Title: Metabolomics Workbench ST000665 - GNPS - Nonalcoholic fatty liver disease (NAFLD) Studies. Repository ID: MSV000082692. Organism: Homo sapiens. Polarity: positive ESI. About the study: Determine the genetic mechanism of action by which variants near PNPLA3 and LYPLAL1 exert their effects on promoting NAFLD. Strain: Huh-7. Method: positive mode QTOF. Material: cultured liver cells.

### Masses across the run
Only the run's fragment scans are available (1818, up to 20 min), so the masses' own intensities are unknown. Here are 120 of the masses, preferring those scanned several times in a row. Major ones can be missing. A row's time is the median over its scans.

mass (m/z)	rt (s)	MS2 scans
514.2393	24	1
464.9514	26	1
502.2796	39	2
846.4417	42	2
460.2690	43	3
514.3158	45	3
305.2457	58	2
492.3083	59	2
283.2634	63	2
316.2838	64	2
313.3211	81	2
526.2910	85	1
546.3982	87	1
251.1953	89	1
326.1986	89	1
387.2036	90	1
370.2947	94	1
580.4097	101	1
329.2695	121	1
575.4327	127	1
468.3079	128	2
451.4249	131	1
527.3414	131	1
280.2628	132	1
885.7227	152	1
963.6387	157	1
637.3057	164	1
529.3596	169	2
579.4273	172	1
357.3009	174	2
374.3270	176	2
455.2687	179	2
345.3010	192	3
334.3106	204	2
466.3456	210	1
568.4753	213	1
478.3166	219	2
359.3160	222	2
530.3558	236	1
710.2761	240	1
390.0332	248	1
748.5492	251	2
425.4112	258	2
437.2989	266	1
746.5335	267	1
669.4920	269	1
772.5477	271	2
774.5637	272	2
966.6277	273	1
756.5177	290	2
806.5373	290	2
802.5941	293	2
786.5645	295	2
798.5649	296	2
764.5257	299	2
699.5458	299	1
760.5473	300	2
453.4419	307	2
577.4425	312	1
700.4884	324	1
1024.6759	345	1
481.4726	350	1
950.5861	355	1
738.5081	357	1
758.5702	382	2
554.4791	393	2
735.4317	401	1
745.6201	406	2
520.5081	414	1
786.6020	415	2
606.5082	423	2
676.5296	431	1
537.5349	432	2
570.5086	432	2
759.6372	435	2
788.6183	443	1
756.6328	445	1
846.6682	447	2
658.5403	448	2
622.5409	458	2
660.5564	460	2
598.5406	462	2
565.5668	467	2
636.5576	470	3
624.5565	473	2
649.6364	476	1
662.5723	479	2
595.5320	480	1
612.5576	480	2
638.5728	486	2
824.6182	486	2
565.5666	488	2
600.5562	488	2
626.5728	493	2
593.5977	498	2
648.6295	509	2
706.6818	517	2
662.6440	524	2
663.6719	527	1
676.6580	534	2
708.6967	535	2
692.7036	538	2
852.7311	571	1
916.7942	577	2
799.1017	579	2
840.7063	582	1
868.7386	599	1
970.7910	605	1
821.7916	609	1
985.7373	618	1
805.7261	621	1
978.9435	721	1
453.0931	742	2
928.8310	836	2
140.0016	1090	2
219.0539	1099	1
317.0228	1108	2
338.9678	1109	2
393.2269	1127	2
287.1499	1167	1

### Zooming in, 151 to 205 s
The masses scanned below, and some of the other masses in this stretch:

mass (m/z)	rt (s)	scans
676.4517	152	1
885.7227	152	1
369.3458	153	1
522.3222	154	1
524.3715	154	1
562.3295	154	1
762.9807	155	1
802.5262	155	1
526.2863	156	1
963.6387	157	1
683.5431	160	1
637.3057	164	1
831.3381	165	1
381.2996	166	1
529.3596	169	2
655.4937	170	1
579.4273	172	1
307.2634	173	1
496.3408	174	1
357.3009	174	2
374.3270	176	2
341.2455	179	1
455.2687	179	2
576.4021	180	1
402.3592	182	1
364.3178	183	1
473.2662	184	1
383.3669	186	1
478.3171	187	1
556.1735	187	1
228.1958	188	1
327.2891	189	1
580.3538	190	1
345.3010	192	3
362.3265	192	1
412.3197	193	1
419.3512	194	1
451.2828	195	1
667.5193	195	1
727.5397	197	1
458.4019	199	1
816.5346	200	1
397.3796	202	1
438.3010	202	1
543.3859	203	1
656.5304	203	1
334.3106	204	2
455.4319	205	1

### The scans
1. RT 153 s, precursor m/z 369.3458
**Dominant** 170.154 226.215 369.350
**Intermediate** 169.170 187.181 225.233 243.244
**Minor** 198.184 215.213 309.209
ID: Ion C22H45N2O2+, likely [M+H]+ of C22H44N2O2; structure open.
Assigned peaks: 169.170 C10H21N2+; 170.154 C10H20NO+; 187.181 C10H23N2O+; 225.233 C14H29N2+; 243.244 C14H31N2O+; 369.350 C22H45N2O2+ (precursor)
Structure candidates for C22H44N2O2 [M+H]+, most likely first: CCCCCCCCCCCC(=O)NCCNC(=O)CCCCCCC (in silico), p=0.20; something else, p=0.80

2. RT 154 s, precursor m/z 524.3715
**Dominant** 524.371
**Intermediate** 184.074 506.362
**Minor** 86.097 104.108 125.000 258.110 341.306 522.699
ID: lysophosphatidylcholine; LPC 18:0; C26H54NO7P; [M+H]+.
Assigned peaks: 86.097 C5H12N+; 104.108 C5H14NO+; 125.000 C2H6O4P+; 184.074 C5H15NO4P+; 341.306 C21H41O3+; 506.362 C26H53NO6P+; 524.371 C26H55NO7P+ (precursor)

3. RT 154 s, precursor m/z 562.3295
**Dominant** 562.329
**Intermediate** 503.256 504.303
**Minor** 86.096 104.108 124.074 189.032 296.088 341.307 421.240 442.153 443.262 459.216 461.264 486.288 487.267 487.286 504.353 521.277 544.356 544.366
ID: Comes out with scan 2, and the two masses fit one molecule, C26H54NO7P, as [M+H]+ there and [M+K]+ here. From this scan alone: Neutral losses: C3H9N to 503.256. Fragments with one fitting formula: 104.108 C5H14NO+. Ranked ion formulas (unconfirmed): C31H49NO6P+, score 0.45.

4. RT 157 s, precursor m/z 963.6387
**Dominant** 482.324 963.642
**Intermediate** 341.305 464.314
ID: Ion formula C46H97N2O14P2+; adduct and structure open.
Assigned peaks: 341.305 C21H41O3+; 482.324 C23H49NO7P+; 963.642 C46H97N2O14P2+ (precursor)

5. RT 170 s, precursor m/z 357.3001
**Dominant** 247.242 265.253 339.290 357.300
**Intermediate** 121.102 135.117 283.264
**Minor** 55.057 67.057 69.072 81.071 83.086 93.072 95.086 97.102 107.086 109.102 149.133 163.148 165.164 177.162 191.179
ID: MG 18:1, C21H40O4, [M+H]+ (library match). Double-bond position and branching are not determined.
Assigned peaks: 81.071 C6H9+; 83.086 C6H11+; 95.086 C7H11+; 97.102 C7H13+; 107.086 C8H11+; 109.102 C8H13+; 121.102 C9H13+; 135.117 C10H15+; 149.133 C11H17+; 163.148 C12H19+; 165.164 C12H21+; 247.242 C18H31+; 265.253 C18H33O+; 283.264 C18H35O2+; 339.290 C21H39O3+; 357.300 C21H41O4+ (precursor)

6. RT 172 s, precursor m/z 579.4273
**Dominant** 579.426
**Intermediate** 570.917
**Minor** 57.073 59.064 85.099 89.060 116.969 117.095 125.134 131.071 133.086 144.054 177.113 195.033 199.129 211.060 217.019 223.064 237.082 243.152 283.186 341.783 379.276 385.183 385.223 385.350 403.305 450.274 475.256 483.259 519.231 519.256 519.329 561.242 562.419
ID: Fragments with one fitting formula: 131.071 C6H11O3+, 89.060 C4H9O2+.

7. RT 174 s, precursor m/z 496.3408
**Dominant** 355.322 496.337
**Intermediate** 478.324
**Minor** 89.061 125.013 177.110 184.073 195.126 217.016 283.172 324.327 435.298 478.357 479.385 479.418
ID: The ion is best explained as C24H51NO7P+.
Assigned peaks: 184.073 C5H15NO4P+; 324.327 C21H42NO+; 355.322 C22H43O3+; 496.337 C24H51NO7P+ (precursor)

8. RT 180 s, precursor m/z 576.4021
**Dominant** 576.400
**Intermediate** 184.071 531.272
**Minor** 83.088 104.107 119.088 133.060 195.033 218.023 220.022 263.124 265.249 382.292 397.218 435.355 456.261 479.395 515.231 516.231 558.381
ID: Best ion formula, uncertain: C30H59NO7P+.

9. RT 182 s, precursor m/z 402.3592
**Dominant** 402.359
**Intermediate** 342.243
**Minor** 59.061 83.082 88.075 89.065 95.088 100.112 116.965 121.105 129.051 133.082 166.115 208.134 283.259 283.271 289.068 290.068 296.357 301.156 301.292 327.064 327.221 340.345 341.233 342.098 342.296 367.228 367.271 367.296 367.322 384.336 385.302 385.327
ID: Neutral losses: H2O + NH3 to 367.322. Fragments with one fitting formula: 100.112 C6H14N+, 88.075 C4H10NO+, 59.061 C2H7N2+.

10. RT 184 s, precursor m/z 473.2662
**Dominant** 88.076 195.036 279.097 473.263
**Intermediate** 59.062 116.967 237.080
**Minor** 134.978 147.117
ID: Fragments with one fitting formula: 147.117 C11H15+, 88.076 C4H10NO+.

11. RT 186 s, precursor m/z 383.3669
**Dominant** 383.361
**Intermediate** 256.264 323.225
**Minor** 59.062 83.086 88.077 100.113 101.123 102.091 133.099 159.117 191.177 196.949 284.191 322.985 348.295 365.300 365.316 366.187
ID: Fragments with one fitting formula: 100.113 C6H14N+, 88.077 C4H10NO+.

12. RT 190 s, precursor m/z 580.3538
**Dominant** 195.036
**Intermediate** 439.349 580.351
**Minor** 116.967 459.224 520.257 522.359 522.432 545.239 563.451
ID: Ranked ion formulas (unconfirmed): C28H56NO7P2+, score 0.78. Top candidate: [M+H]+ of C28H55NO7P2.

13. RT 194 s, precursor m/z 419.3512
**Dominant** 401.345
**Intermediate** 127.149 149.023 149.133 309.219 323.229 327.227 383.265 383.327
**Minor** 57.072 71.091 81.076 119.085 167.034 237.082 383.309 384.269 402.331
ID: Fragments with one fitting formula: 149.133 C11H17+, 127.149 C9H19+.

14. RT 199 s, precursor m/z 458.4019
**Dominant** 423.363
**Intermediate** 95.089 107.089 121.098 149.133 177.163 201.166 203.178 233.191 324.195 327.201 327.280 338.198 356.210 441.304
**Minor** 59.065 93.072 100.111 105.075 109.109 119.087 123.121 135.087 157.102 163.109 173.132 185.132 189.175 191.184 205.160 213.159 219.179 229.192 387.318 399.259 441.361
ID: Fragments with one fitting formula: 157.102 C12H13+, 149.133 C11H17+. Ranked ion formulas (unconfirmed): C30H52NO2+, score 0.13.

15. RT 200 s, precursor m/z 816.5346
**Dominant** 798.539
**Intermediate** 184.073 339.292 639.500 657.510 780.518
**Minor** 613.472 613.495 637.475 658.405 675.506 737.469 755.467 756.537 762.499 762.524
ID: Best ion formula, uncertain: C43H79NO11P+.
Assigned peaks: 184.073 C5H15NO4P+; 339.292 C21H39O3+; 613.495 C36H70O5P+; 762.499 C39H73NO11P+; 780.518 C43H75NO9P+
Structure candidates for C43H78NO11P [M+H]+, most likely first: CCCCCCCCC=CCCCCCCCC(=O)OC(COC(=O)CCCC=CCC1C(O)CC(O)C1C=CC(O)CCCCC)COP(=O)(O)OCCN, p=0.17; CCCCCCCCC=CCCCCCCCC(=O)OCC(COP(=O)(O)OCCN)OC(=O)CCCC=CCC1C(O)CC(O)C1C=CC(O)CCCCC, p=0.10; CCCCCCCCC=CCCCCCCC=COC(COC(=O)CCCC=CCC1C(O)CC(O)OC1C=CC(O)CCCCC)COP(=O)(O)OCCN, p=0.05; CCCCCCCCC=CCCCCCCC=COCC(COP(=O)(O)OCCN)OC(=O)CCCCC(=O)CC1C(O)CC(O)C1C=CC(O)CCCCC, p=0.03; something else, p=0.65

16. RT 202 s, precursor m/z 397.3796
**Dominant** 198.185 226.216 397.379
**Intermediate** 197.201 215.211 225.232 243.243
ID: Ion C24H49N2O2+, likely [M+H]+ of C24H48N2O2; structure open.
Assigned peaks: 197.201 C12H25N2+; 198.185 C12H24NO+; 215.211 C12H27N2O+; 225.232 C14H29N2+; 226.216 C14H28NO+; 243.243 C14H31N2O+; 397.379 C24H49N2O2+ (precursor)
Structure candidates for C24H48N2O2 [M+H]+, most likely first: CCCCCCCCCCCC(=O)NCCNC(=O)CCCCCCCCC (in silico), p=0.21; something else, p=0.79

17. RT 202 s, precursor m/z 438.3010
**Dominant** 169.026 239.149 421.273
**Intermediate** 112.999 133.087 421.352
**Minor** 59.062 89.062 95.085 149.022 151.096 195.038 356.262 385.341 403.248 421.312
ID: Fragments with one fitting formula: 133.087 C6H13O3+, 59.062 C2H7N2+. Ranked ion formulas (unconfirmed): C21H45NO6P+, score 0.15.

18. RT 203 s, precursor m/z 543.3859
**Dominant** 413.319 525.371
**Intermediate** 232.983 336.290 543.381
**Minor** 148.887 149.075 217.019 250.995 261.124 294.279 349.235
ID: Ion C29H55N2O5S+, likely [M+H]+ of C29H54N2O5S; structure open.
Assigned peaks: 149.075 C5H13N2OS+; 294.279 C19H36NO+; 336.290 C21H38NO2+; 525.371 C29H53N2O4S+; 543.381 C29H55N2O5S+ (precursor)
Structure candidates for C29H54N2O5S [M+H]+, most likely first: CCCCCCCCC=CCCCCCCCC(=O)SCCNC(=O)CCNC(=O)C(O)C(C)(C)CO (in silico), p=0.17; something else, p=0.83

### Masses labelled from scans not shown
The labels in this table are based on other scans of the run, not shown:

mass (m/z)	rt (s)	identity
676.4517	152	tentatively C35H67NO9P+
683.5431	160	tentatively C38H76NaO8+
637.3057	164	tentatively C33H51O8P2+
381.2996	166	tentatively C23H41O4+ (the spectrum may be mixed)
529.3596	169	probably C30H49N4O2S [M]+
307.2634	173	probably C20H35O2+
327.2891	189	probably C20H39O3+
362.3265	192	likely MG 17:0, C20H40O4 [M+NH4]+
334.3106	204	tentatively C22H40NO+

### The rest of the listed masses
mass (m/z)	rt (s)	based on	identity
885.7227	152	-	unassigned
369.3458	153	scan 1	probably C22H44N2O2 [M+H]+
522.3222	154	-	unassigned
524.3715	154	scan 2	LPC 18:0, C26H54NO7P [M+H]+
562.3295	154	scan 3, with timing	probably [M+K]+ of the molecule that gives 524.3715 (LPC 18:0)
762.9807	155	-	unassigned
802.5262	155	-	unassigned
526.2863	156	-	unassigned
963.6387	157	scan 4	C46H97N2O14P2+
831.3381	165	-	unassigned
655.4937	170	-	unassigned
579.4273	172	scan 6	unassigned
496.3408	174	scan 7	C24H51NO7P+
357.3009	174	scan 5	putatively MG 18:1, C21H40O4 [M+H]+
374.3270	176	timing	probably [M+NH4]+ of the molecule that gives 357.3009 (putatively MG 18:1)
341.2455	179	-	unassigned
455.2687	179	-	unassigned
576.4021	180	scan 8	tentatively C30H59NO7P+
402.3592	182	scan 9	unassigned
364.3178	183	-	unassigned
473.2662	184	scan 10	unassigned
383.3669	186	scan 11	unassigned
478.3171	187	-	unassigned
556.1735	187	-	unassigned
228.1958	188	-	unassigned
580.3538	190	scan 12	unassigned
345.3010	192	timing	probably [M+H]+ of the molecule that gives 362.3265 (likely MG 17:0)
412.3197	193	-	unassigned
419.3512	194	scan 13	unassigned
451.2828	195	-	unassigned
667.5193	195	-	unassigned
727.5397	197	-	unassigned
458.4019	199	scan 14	unassigned
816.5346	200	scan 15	tentatively C43H79NO11P+
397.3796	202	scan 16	probably C24H48N2O2 [M+H]+
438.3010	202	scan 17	unassigned
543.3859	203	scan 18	probably C29H54N2O5S [M+H]+
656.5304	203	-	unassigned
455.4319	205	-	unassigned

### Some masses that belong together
- At 154 s, 2 masses probably come from one molecule, LPC 18:0 (C26H54NO7P): 524.3715 [M+H]+ and 562.3295 [M+K]+.
- At 174 s, 2 masses probably come from one molecule, putatively MG 18:1 (C21H40O4): 357.3009 [M+H]+ and 374.3270 [M+NH4]+.
- At 192 s, 2 masses probably come from one molecule, likely MG 17:0 (C20H40O4): 362.3265 [M+NH4]+ and 345.3010 [M+H]+.